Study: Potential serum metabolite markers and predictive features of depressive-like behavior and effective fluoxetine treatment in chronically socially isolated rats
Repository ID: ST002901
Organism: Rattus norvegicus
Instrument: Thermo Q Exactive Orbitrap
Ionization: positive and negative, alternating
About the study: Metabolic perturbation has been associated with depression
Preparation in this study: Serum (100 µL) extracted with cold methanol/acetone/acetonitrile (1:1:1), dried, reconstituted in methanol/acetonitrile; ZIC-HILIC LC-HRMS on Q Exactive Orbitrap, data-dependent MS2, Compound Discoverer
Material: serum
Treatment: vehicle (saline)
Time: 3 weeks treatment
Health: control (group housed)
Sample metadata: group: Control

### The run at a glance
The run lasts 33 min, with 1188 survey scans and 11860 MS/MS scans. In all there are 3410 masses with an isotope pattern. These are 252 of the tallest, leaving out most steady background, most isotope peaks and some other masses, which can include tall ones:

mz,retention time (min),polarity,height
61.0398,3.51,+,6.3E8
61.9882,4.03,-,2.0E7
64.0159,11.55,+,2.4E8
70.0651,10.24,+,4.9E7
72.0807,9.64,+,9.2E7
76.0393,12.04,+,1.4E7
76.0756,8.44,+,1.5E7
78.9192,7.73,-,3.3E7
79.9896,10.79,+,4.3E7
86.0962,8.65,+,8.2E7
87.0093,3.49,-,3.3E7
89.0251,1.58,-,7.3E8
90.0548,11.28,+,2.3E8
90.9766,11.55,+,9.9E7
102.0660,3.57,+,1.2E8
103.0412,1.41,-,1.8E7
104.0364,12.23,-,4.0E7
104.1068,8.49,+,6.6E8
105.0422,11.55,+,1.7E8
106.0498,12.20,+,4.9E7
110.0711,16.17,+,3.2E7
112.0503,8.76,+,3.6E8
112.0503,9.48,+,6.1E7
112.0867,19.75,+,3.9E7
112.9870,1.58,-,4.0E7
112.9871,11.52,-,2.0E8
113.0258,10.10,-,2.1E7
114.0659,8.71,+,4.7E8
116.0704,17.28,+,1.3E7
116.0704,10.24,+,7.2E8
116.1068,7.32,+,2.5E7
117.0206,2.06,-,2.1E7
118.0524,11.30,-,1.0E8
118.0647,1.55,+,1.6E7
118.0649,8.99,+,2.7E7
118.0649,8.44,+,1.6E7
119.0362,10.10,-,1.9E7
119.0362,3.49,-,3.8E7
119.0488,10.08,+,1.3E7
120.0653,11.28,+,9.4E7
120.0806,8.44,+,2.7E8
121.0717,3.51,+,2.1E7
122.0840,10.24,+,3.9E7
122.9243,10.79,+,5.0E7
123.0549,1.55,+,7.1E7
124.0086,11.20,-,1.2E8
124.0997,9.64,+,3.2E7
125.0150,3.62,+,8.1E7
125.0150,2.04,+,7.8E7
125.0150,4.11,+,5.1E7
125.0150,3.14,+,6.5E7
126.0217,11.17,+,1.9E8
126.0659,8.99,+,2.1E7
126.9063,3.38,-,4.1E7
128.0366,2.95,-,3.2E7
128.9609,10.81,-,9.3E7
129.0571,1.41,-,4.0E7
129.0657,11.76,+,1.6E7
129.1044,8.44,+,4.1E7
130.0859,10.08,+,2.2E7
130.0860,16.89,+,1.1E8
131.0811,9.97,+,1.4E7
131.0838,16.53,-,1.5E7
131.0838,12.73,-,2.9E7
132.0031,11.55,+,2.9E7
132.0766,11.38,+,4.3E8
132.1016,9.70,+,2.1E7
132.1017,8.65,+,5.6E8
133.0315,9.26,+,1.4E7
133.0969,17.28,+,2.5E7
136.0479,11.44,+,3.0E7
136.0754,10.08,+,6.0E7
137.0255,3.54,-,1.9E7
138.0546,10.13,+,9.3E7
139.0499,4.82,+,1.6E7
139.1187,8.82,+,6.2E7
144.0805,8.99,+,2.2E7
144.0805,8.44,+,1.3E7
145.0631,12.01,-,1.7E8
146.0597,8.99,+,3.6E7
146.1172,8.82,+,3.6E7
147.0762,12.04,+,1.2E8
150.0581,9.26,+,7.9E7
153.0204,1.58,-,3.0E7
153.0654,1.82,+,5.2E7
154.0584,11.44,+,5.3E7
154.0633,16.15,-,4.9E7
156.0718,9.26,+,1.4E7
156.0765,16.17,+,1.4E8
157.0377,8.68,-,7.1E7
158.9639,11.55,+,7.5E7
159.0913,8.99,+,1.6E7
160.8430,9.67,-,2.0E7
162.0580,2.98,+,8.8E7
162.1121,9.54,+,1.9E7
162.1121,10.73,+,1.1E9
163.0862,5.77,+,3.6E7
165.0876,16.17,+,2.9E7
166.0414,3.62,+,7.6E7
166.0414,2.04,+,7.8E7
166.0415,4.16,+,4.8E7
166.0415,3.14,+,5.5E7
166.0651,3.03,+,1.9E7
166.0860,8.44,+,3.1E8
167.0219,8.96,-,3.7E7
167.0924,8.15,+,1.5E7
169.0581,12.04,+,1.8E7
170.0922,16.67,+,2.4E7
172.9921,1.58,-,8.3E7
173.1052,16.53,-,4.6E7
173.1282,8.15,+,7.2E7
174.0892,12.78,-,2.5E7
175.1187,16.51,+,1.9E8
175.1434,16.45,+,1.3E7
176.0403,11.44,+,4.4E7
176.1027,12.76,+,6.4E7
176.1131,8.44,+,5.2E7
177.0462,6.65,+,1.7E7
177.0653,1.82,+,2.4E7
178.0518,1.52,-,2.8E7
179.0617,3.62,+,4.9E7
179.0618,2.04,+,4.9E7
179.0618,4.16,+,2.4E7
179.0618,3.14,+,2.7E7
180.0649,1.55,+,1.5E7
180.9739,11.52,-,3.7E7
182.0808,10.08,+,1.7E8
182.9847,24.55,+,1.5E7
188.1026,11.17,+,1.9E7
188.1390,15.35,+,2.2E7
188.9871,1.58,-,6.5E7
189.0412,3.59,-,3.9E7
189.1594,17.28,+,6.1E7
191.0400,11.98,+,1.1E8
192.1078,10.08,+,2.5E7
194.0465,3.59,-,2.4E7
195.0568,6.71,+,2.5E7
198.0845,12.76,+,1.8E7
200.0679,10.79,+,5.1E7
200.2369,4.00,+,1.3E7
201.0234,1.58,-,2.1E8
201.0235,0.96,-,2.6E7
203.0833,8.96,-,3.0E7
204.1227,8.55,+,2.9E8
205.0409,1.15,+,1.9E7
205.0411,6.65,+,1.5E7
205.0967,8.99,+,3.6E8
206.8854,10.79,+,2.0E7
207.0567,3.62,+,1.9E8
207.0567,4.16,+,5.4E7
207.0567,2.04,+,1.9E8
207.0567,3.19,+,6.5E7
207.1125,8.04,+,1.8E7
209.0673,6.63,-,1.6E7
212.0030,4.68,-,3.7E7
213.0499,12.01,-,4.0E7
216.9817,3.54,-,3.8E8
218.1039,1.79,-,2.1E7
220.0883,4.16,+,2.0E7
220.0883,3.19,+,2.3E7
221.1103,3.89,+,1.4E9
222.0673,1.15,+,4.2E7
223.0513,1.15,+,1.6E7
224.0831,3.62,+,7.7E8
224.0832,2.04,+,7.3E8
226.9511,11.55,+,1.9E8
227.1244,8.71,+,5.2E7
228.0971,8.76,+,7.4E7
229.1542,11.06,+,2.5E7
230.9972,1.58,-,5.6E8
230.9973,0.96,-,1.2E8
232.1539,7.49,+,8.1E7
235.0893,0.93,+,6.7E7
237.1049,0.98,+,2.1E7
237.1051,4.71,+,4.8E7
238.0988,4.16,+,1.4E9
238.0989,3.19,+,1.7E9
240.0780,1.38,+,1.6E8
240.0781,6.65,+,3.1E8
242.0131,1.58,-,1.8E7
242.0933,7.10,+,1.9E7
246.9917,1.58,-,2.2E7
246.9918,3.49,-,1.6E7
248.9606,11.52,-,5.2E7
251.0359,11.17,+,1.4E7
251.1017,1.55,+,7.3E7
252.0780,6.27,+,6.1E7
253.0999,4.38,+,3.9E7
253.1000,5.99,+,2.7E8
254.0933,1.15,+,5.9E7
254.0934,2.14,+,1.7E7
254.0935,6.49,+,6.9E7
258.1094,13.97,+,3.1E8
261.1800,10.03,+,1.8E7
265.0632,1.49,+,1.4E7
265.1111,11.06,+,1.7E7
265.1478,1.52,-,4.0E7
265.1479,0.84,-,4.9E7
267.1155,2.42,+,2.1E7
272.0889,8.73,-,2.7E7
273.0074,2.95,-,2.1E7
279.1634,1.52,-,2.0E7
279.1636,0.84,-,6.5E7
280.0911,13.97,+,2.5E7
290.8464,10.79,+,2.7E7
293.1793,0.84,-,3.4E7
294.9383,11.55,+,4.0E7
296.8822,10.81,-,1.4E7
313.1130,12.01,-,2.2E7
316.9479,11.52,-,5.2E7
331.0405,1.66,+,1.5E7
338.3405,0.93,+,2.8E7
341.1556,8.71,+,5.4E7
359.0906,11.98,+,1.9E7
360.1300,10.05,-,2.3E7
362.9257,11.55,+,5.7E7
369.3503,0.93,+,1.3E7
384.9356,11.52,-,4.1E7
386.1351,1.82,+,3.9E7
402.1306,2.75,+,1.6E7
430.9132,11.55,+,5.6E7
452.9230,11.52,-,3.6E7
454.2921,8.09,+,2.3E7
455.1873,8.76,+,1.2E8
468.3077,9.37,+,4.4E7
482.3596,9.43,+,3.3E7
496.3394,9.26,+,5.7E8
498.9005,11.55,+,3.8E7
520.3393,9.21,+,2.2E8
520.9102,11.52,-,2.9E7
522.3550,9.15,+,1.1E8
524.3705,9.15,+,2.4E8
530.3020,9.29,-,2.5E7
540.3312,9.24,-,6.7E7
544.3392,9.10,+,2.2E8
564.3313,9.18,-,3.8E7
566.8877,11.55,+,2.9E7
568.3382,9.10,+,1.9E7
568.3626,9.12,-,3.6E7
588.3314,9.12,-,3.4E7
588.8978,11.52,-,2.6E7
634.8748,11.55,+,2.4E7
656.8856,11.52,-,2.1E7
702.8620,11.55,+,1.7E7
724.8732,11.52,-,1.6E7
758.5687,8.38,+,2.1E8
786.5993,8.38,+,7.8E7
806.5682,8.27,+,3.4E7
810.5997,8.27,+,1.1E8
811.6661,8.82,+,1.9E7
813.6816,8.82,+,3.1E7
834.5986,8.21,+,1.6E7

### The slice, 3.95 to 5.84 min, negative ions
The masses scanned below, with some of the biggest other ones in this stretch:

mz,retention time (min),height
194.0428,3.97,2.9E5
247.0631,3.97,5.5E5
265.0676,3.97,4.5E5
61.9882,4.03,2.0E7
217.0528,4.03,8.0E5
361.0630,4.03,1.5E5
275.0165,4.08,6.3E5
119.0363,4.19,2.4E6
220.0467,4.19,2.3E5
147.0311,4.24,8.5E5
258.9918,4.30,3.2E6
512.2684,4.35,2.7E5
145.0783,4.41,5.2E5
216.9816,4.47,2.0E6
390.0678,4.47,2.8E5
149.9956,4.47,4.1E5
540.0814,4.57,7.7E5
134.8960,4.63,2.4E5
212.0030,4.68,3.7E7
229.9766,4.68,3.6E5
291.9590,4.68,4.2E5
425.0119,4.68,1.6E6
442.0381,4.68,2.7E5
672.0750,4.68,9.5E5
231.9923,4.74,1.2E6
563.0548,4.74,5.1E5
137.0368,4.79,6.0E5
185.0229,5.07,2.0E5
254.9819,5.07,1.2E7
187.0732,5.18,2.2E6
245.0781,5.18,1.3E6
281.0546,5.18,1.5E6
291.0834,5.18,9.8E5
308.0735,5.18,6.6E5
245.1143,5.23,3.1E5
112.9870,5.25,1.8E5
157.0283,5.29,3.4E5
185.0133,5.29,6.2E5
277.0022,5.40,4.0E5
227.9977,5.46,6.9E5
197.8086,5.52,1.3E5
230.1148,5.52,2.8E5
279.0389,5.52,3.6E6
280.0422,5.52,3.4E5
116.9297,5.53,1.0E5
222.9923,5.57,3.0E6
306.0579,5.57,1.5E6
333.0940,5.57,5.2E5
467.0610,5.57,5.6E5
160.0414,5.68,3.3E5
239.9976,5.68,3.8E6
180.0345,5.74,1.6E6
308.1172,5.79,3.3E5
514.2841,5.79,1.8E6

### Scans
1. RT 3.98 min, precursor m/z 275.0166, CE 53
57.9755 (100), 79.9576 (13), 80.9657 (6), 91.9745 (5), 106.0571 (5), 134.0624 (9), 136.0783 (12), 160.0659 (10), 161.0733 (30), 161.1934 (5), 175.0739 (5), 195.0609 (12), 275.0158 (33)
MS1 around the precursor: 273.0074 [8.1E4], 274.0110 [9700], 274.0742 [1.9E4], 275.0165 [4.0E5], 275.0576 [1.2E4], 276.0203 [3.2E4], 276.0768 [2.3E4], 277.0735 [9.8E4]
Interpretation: Likely inorganic or metal-containing ion. (p = 0.80)

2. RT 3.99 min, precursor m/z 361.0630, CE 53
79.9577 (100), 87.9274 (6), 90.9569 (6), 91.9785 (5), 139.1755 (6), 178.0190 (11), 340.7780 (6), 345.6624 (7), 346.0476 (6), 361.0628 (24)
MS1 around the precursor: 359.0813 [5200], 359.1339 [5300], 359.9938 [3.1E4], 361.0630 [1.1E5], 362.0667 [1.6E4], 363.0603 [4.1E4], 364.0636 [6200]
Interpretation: Likely inorganic or metal-containing ion. (p = 0.65)

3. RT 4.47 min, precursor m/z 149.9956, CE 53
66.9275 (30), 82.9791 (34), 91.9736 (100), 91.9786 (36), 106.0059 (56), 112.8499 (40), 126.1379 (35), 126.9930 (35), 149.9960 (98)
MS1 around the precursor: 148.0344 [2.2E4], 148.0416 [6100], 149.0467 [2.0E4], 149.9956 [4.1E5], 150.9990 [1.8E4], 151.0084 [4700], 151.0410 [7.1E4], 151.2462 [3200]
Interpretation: Likely inorganic or metal-containing ion. (p = 0.65)

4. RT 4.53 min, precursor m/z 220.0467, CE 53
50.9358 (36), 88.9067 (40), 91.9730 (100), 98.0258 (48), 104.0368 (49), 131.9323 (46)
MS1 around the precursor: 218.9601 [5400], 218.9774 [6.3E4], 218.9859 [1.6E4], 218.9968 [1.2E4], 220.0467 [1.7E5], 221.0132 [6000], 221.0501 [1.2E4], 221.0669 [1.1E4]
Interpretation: Likely inorganic or metal-containing ion. (p = 0.65)

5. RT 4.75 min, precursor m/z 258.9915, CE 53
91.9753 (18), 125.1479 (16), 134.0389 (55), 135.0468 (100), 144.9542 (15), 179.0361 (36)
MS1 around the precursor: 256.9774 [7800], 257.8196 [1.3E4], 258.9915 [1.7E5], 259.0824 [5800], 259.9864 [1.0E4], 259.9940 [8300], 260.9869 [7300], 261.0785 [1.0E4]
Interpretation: Best ion formula, uncertain: C9H7O7S-. A better scan would help confirm this. Much of the strong signal is not assigned to this ion.

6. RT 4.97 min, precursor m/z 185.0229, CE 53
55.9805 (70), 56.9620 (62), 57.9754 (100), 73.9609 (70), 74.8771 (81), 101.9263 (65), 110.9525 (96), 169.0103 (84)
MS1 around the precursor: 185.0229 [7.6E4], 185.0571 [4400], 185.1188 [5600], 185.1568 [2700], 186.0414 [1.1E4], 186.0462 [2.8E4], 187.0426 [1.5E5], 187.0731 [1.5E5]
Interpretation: Likely inorganic or metal-containing ion. (p = 0.65)

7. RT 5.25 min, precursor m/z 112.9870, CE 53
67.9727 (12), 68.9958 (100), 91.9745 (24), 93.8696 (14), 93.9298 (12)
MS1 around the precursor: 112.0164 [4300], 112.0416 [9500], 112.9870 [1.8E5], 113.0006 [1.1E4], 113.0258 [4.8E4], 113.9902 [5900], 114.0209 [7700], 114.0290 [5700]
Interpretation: Likely inorganic or metal-containing ion. (p = 0.65)

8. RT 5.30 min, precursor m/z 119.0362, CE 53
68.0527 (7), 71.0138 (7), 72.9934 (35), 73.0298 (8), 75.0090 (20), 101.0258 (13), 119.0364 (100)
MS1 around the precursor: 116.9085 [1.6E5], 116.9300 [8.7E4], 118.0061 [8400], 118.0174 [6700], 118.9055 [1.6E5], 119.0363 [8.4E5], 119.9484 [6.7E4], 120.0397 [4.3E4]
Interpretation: Neutral losses: H2O to 101.0258.

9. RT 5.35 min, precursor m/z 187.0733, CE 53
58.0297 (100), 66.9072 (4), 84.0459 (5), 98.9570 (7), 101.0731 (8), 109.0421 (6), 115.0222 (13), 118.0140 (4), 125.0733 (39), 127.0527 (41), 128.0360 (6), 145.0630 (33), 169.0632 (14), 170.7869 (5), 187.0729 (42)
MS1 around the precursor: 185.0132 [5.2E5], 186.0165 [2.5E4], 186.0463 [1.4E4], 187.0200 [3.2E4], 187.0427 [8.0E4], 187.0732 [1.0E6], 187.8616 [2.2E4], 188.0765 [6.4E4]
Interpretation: Neutral losses: H2O to 169.0632, C2H2O to 145.0630, C2H4O2 to 127.0527.

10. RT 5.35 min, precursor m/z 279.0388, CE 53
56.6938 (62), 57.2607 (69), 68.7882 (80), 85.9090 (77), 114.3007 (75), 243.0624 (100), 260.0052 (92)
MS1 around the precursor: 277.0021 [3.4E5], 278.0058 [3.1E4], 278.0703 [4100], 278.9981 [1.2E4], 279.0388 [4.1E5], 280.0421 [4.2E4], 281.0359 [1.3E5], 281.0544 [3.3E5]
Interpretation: Best ion formula, uncertain: C9H12ClN2O6-. Much of the strong signal is not assigned to this ion.

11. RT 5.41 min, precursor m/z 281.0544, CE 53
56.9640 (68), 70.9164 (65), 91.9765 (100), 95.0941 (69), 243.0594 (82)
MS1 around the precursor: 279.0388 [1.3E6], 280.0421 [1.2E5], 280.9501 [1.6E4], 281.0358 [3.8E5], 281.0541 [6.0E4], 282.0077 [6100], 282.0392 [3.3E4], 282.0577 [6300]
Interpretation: Likely inorganic or metal-containing ion. (p = 0.65) The spectrum may be mixed.

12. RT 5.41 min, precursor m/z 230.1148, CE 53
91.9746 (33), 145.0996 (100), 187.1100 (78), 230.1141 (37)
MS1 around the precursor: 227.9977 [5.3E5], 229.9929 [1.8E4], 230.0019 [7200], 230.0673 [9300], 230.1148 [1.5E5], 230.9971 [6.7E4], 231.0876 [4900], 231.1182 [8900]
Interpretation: Ion C9H16N3O4-, likely [M-H]- of C9H17N3O4; structure open. A better scan would help confirm this. (p = 0.71).
Fragment ions: 145.0996 C6H13N2O2- | 187.1100 C8H15N2O3- | 230.1141 precursor
Structure candidates for C9H17N3O4 [M-H]-, most likely first: N-acetylhomocitrulline, CC(=O)NC(CCCCNC(N)=O)C(=O)O: 0.17 | 6-acetamido-2-(carbamoylamino)hexanoic acid, CC(=O)NCCCCC(NC(N)=O)C(=O)O: 0.03 | other: 0.80

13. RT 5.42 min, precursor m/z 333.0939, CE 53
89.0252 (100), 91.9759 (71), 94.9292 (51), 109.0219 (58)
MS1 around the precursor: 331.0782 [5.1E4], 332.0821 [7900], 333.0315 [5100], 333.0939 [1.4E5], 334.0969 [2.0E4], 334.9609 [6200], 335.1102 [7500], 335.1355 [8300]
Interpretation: Ion C12H17N2O9-, likely [M-H]- of C12H18N2O9; structure open. A better scan would help confirm this. (p = 0.76).
Fragment ions: 89.0252 C3H5O3-

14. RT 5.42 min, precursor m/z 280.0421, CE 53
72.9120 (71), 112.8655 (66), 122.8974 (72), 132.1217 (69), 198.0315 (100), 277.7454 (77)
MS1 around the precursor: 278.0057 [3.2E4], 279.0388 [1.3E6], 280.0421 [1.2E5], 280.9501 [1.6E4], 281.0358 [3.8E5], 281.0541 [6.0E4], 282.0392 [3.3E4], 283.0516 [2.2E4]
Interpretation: Likely inorganic or metal-containing ion. (p = 0.65)

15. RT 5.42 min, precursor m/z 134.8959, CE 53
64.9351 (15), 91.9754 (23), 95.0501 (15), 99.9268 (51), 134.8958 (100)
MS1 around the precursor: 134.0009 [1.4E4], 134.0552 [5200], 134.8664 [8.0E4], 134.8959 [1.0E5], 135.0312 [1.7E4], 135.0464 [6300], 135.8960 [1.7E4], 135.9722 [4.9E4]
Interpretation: Likely inorganic or metal-containing ion. (p = 0.65) The spectrum may be mixed.

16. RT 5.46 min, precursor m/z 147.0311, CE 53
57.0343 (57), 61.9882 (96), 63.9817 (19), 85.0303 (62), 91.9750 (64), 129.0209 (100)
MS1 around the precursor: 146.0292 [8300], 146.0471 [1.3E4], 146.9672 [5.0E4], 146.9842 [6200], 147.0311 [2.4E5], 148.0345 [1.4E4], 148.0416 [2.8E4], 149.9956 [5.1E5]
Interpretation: Neutral losses: H2O to 129.0209.

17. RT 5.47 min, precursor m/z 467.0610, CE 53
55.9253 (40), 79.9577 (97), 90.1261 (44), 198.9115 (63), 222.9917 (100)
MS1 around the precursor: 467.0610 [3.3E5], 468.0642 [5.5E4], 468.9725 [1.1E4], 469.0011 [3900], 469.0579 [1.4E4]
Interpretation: Likely inorganic or metal-containing ion. A better scan would help confirm this. (p = 0.78)

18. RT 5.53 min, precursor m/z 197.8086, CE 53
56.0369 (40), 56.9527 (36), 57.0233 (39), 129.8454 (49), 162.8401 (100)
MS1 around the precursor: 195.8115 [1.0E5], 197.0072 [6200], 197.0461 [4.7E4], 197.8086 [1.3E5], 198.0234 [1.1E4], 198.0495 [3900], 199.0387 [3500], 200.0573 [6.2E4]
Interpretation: Likely inorganic or metal-containing ion. (p = 0.65)

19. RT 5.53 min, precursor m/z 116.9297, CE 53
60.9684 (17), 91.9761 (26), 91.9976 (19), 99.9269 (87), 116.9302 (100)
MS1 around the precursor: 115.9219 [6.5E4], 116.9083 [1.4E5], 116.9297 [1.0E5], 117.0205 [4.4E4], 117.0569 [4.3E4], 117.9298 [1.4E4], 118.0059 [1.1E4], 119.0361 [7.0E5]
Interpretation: Likely inorganic or metal-containing ion. (p = 0.65) The spectrum may be mixed.

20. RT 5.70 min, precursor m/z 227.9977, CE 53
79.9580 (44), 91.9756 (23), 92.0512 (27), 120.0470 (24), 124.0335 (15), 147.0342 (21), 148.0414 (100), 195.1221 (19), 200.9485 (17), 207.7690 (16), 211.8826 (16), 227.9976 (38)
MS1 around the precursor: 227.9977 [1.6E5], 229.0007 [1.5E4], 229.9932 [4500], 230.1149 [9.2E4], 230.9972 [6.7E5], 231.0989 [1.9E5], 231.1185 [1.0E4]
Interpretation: Neutral losses: SO3 to 148.0414.

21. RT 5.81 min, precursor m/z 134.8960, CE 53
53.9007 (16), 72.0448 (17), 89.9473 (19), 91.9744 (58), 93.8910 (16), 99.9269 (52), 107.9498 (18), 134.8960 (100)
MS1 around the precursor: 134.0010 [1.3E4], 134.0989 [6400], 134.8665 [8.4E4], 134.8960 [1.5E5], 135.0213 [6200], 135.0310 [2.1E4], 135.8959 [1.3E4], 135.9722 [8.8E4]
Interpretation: Likely inorganic or metal-containing ion. (p = 0.65)

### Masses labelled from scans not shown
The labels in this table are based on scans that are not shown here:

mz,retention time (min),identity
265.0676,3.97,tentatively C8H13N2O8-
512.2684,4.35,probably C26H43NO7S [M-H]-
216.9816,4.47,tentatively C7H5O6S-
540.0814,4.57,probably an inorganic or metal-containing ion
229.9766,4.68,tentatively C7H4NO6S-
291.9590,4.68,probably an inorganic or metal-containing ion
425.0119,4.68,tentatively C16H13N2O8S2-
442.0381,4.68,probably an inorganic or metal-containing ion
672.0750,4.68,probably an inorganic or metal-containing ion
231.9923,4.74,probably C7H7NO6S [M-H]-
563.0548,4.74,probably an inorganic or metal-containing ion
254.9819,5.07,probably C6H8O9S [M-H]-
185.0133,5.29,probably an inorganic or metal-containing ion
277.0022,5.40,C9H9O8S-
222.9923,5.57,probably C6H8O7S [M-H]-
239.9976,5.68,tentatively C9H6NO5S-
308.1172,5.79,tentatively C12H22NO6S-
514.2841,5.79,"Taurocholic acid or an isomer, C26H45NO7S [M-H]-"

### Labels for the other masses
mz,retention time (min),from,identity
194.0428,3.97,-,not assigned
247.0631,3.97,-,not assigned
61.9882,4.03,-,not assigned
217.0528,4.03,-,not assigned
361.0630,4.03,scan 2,probably an inorganic or metal-containing ion
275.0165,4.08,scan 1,probably an inorganic or metal-containing ion
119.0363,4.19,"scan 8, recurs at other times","not assigned (perhaps background, or a peak's tail)"
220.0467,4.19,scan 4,probably an inorganic or metal-containing ion
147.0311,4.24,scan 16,not assigned
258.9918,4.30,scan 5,tentatively C9H7O7S- (the spectrum may be mixed)
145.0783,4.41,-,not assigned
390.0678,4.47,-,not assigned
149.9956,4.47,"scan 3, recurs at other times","probably an inorganic or metal-containing ion (perhaps background, or a peak's tail)"
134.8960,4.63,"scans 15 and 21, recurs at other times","probably an inorganic or metal-containing ion (perhaps background, or a peak's tail)"
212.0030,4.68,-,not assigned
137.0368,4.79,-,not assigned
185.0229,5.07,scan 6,probably an inorganic or metal-containing ion
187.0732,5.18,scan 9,not assigned
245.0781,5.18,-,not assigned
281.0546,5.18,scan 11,probably an inorganic or metal-containing ion
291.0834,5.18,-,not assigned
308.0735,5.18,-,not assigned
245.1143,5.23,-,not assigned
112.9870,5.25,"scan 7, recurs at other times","probably an inorganic or metal-containing ion (perhaps background, or a peak's tail)"
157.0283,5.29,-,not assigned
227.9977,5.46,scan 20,not assigned
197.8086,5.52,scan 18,probably an inorganic or metal-containing ion
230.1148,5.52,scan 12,probably C9H17N3O4 [M-H]-
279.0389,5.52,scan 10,tentatively C9H12ClN2O6- (the spectrum may be mixed)
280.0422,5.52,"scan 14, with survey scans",probably an isotope peak of 279.0389
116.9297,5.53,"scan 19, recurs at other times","probably an inorganic or metal-containing ion (perhaps background, or a peak's tail)"
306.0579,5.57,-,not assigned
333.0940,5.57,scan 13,probably C12H18N2O9 [M-H]-
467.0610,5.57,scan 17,probably an inorganic or metal-containing ion
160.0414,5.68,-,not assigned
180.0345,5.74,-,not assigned